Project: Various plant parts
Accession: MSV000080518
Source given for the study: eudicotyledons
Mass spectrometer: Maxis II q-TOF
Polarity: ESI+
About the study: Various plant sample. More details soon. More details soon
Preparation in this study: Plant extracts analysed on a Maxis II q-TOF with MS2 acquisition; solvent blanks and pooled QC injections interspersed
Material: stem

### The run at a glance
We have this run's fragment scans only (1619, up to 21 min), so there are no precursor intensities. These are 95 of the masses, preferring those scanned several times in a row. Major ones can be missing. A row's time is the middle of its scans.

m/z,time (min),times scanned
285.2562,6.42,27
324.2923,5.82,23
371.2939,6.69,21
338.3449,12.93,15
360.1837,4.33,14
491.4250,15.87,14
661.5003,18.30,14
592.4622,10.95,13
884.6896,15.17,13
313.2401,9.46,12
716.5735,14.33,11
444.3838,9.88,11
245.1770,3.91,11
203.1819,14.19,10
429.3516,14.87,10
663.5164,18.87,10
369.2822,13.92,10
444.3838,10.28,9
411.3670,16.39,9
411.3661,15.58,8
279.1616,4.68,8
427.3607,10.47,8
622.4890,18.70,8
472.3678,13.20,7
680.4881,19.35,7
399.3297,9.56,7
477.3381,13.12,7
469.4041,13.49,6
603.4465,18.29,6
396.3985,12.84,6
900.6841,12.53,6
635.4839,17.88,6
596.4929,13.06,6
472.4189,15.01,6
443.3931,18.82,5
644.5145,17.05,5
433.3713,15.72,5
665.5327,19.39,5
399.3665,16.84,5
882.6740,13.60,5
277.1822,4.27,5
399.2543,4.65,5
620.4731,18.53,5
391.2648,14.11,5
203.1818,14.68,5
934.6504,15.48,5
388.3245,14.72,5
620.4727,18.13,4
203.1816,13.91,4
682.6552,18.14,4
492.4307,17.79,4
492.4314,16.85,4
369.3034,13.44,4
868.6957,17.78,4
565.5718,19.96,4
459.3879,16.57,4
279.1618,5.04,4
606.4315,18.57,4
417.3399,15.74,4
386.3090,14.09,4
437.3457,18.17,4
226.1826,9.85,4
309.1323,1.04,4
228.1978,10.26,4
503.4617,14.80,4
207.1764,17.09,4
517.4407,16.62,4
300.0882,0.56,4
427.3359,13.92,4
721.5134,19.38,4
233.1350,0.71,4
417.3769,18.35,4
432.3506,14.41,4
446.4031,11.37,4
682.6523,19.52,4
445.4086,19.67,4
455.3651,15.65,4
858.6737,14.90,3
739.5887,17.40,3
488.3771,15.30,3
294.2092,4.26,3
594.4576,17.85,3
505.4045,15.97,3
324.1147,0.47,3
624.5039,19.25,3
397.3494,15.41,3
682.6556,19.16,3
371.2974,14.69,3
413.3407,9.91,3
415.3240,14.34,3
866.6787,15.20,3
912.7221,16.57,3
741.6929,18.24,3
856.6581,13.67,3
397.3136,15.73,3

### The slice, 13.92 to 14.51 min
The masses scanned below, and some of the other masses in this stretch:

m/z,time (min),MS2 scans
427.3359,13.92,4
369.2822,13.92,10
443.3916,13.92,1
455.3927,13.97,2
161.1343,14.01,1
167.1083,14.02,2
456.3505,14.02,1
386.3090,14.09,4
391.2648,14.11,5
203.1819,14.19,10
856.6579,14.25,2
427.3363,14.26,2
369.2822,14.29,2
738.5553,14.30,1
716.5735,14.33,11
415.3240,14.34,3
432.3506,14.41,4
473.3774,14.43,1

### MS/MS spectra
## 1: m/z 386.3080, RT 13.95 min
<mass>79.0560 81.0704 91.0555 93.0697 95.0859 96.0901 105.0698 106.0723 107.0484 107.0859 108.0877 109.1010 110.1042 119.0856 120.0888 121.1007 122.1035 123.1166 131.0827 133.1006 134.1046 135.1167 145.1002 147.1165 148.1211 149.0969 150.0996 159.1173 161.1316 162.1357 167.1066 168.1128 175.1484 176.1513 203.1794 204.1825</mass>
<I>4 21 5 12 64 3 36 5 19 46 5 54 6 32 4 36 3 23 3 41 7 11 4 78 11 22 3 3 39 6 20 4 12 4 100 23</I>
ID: Ion C25H40NO2+, likely [M+NH4]+ of C25H36O2; structure open. (p = 0.78).
Peak assignments:
- 203.1794: C15H23+ (loss of C10H17NO2)
- 175.1484: C13H19+
- 167.1066: C10H15O2+
- 161.1316: C12H17+
- 149.0969: C10H13O+
- 147.1165: C11H15+
- 135.1167: C10H15+
- 133.1006: C10H13+
- 123.1166: C9H15+
- 119.0856: C9H11+
- 109.1010: C8H13+
- 107.0859: C8H11+
- 107.0484: C7H7O+
- 105.0698: C8H9+
- 95.0859: C7H11+
- 93.0697: C7H9+
- 91.0555: C7H7+
- 81.0704: C6H9+

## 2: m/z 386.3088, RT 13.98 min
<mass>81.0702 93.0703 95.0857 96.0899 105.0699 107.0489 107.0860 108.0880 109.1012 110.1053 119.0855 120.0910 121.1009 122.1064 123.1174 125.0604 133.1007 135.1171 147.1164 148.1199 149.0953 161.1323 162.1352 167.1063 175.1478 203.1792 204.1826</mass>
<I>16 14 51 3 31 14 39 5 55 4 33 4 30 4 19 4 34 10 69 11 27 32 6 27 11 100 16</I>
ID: Ion C25H40NO2+, likely [M+NH4]+ of C25H36O2; structure open. (p = 0.78).
Peak assignments:
- 203.1792: C15H23+ (loss of C10H17NO2)
- 175.1478: C13H19+
- 167.1063: C10H15O2+
- 161.1323: C12H17+
- 149.0953: C10H13O+
- 147.1164: C11H15+
- 135.1171: C10H15+
- 133.1007: C10H13+
- 123.1174: C9H15+
- 119.0855: C9H11+
- 109.1012: C8H13+
- 107.0860: C8H11+
- 107.0489: C7H7O+
- 105.0699: C8H9+
- 95.0857: C7H11+
- 93.0703: C7H9+
- 81.0702: C6H9+

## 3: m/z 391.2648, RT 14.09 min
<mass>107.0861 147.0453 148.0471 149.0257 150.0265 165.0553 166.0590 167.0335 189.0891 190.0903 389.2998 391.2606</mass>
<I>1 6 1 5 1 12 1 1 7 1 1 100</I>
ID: Comes out with scan 1, and together they fit one molecule, C25H36O2, as [M+NH4]+ there and [M+Na]+ here. So this ion is probably C25H36NaO2+.

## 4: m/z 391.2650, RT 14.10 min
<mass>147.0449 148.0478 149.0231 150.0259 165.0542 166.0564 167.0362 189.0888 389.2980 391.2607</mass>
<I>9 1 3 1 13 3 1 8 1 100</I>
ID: Elutes with scan 1, and together they fit one molecule, C25H36O2, as [M+NH4]+ there and [M+Na]+ here. That would make the ion C25H36NaO2+.

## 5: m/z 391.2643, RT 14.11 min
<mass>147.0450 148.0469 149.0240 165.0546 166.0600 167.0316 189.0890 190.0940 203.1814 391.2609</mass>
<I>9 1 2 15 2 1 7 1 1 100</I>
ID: Elutes with scan 1, and together they fit one molecule, C25H36O2, as [M+NH4]+ there and [M+Na]+ here. That would make the ion C25H36NaO2+.

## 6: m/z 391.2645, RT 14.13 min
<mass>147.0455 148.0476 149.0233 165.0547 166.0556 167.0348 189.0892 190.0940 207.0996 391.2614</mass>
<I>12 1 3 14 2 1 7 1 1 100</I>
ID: Appears at about the same time as scan 1, and together they fit one molecule, C25H36O2, as [M+NH4]+ there and [M+Na]+ here. So this ion is probably C25H36NaO2+.

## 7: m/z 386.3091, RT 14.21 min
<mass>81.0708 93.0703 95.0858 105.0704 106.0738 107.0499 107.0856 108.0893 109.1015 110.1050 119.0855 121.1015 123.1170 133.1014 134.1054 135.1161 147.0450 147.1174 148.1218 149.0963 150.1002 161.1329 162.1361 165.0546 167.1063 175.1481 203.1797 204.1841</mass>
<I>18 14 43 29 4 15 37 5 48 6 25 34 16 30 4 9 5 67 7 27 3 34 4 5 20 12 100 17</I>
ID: Ion C25H40NO2+, likely [M+NH4]+ of C25H36O2; structure open. (p = 0.78).
Peak assignments:
- 203.1797: C15H23+ (loss of C10H17NO2)
- 175.1481: C13H19+
- 167.1063: C10H15O2+
- 161.1329: C12H17+
- 149.0963: C10H13O+
- 147.1174: C11H15+
- 147.0450: C9H7O2+
- 135.1161: C10H15+
- 133.1014: C10H13+
- 123.1170: C9H15+
- 119.0855: C9H11+
- 109.1015: C8H13+
- 107.0856: C8H11+
- 107.0499: C7H7O+
- 105.0704: C8H9+
- 95.0858: C7H11+
- 93.0703: C7H9+
- 81.0708: C6H9+

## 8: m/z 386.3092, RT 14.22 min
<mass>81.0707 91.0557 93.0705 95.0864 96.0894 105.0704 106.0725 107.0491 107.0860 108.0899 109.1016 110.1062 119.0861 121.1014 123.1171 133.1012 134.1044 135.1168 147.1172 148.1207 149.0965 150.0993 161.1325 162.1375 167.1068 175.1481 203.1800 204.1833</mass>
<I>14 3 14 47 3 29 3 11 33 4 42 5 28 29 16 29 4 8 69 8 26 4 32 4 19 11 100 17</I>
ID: Ion C25H40NO2+, likely [M+NH4]+ of C25H36O2; structure open. (p = 0.78).
Peak assignments:
- 203.1800: C15H23+ (loss of C10H17NO2)
- 175.1481: C13H19+
- 167.1068: C10H15O2+
- 161.1325: C12H17+
- 149.0965: C10H13O+
- 147.1172: C11H15+
- 135.1168: C10H15+
- 133.1012: C10H13+
- 123.1171: C9H15+
- 119.0861: C9H11+
- 109.1016: C8H13+
- 107.0860: C8H11+
- 107.0491: C7H7O+
- 105.0704: C8H9+
- 95.0864: C7H11+
- 93.0705: C7H9+
- 81.0707: C6H9+

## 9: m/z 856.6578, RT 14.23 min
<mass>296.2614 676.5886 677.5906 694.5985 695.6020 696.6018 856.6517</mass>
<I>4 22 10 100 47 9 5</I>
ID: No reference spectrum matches. No formula scored well. Precursor loses C6H10O5 to 694.5985, C6H12O6 to 676.5886.

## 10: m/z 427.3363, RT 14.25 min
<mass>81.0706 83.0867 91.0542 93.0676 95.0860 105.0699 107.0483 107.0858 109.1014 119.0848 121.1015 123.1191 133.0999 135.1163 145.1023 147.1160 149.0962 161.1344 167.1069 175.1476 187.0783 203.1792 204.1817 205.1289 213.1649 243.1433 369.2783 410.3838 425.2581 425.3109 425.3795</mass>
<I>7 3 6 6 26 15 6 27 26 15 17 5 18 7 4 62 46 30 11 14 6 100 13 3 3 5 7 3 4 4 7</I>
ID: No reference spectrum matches. No formula scored well. Small ions: 107.0858 C8H11+, 95.0860 C7H11+, 81.0706 C6H9+.

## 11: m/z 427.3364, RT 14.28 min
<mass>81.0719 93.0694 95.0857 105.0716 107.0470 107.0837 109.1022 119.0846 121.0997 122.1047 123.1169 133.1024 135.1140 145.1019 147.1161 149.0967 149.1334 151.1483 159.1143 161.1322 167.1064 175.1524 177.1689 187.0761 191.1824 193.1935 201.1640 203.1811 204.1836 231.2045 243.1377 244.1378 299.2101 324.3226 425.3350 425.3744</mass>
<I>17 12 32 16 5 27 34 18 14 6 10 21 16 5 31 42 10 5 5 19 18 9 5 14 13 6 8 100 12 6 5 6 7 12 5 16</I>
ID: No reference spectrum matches. No formula scored well. Small ions: 109.1022 C8H13+.

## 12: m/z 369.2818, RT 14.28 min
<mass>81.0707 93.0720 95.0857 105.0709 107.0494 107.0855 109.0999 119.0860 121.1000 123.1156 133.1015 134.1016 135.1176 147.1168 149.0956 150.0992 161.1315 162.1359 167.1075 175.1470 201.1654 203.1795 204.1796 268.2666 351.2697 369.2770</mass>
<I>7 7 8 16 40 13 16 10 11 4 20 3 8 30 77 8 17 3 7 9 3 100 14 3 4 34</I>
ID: Ion formula probably C25H37O2+. (p = 0.81).
Peak assignments:
- 369.2770: C25H37O2+ (precursor)
- 203.1795: C15H23+ (loss of C10H14O2)
- 175.1470: C13H19+ (loss of C12H18O2)
- 167.1075: C10H15O2+
- 161.1315: C12H17+
- 149.0956: C10H13O+
- 147.1168: C11H15+
- 135.1176: C10H15+
- 133.1015: C10H13+
- 123.1156: C9H15+
- 119.0860: C9H11+
- 109.0999: C8H13+
- 107.0855: C8H11+
- 107.0494: C7H7O+
- 105.0709: C8H9+
- 95.0857: C7H11+
- 81.0707: C6H9+

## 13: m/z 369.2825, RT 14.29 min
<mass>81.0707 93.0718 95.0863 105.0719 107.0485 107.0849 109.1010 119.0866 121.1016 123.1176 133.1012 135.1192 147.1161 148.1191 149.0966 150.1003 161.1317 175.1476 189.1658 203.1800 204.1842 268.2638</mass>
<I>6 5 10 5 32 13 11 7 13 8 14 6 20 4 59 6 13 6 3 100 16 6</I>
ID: Ion formula probably C25H37O2+. (p = 0.81).
Peak assignments:
- 203.1800: C15H23+ (loss of C10H14O2)
- 175.1476: C13H19+ (loss of C12H18O2)
- 161.1317: C12H17+
- 149.0966: C10H13O+
- 147.1161: C11H15+
- 133.1012: C10H13+
- 123.1176: C9H15+
- 119.0866: C9H11+
- 109.1010: C8H13+
- 107.0849: C8H11+
- 107.0485: C7H7O+
- 95.0863: C7H11+
- 81.0707: C6H9+

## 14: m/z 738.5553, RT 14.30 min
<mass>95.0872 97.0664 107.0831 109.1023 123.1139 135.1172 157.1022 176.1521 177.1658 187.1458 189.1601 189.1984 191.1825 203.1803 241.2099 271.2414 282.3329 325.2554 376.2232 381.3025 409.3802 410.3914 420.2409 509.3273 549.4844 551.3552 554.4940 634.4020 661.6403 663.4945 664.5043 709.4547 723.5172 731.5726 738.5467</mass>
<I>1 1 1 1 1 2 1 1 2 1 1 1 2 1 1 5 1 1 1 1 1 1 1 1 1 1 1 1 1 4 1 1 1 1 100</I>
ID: Composition C40H77NNaO9+; not identified further. This ion alone may not settle the call. (p = 0.91).
Peak assignments:
- 738.5467: C40H77NNaO9+ (precursor)
- 664.5043: C37H71NNaO7+ (loss of C3H6O2)
- 551.3552: C29H52NaO8+ (loss of C11H25NO)
- 325.2554: C23H33O+
- 203.1803: C15H23+
- 157.1022: C12H13+
- 135.1172: C10H15+
- 109.1023: C8H13+
- 97.0664: C6H9O+
- 95.0872: C7H11+

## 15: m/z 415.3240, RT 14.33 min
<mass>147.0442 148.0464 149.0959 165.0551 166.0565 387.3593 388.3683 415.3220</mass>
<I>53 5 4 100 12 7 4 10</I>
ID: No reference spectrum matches. Ranked ion formulas (unconfirmed): C27H43O3+, score 0.15.

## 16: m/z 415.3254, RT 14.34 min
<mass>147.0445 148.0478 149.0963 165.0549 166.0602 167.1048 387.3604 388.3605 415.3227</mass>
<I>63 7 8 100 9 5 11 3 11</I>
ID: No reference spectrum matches. Ranked ion formulas (unconfirmed): C24H47O3S+, score 0.12; C27H43O3+, score 0.10.

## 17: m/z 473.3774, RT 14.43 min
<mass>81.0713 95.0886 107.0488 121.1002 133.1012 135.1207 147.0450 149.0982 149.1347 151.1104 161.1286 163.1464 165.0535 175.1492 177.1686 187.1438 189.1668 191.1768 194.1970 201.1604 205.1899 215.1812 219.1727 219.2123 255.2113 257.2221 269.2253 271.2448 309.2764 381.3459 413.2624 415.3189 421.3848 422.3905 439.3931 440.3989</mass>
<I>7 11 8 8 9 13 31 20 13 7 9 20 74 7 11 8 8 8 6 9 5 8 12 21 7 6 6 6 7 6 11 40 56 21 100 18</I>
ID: Ion formula probably C29H49N2O3+. This ion alone may not settle the call. Much of the strong signal is not assigned to this ion.

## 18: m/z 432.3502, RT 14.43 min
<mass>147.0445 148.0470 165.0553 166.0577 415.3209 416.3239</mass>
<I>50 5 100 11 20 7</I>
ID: Ion C27H46NO3+, likely [M+NH4]+ of C27H42O3; structure open. (p = 0.94).
Peak assignments:
- 415.3209: C27H43O3+ (loss of NH3)
- 165.0553: C9H9O3+
- 147.0445: C9H7O2+
Possible structures for C27H42O3 [M+NH4]+ (probability):
- [(Z)-octadec-9-enyl] (E)-3-(4-hydroxyphenyl)prop-2-enoate, CCCCCCCCC=CCCCCCCCCOC(=O)C=Cc1ccc(O)cc1, p=0.19
- none of these, p=0.81

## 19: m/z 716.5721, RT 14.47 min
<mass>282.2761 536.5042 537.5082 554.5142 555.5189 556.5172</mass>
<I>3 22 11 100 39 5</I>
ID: Lipid HexCer 34:0;O4 (C40H79NO10, [M+H-H2O]+); chains and positions are not fixed. (p = 0.97).
Peak assignments:
- 554.5142: C34H68NO4+ (loss of C6H10O5)
- 536.5042: C34H66NO3+ (loss of C6H12O6)

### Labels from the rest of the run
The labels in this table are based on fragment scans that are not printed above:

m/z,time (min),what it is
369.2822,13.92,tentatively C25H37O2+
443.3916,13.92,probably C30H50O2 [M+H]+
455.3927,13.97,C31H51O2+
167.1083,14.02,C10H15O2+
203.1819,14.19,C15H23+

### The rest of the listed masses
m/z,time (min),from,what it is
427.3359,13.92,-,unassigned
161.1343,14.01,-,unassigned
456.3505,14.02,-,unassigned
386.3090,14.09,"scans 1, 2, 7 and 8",probably C25H36O2 [M+NH4]+
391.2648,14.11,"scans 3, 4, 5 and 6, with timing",probably [M+Na]+ of the molecule that gives 386.3090 (C25H36O2)
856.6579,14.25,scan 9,unassigned
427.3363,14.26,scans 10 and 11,unassigned
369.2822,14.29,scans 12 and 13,tentatively C25H37O2+
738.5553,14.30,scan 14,probably C40H77NNaO9+
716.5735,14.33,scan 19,"HexCer 34:0;O4, C40H79NO10 [M+H-H2O]+"
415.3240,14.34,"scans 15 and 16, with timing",probably [M+H]+ of the molecule that gives 432.3506 (C27H42O3)
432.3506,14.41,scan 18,probably C27H42O3 [M+NH4]+
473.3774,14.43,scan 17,tentatively C29H49N2O3+ (the spectrum may be mixed)

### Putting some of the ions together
- At 14.09 min, 2 masses probably come from one molecule, C25H36O2: 386.3090 [M+NH4]+ and 391.2648 [M+Na]+.
- At 14.41 min, 2 masses probably come from one molecule, C27H42O3: 432.3506 [M+NH4]+ and 415.3240 [M+H]+.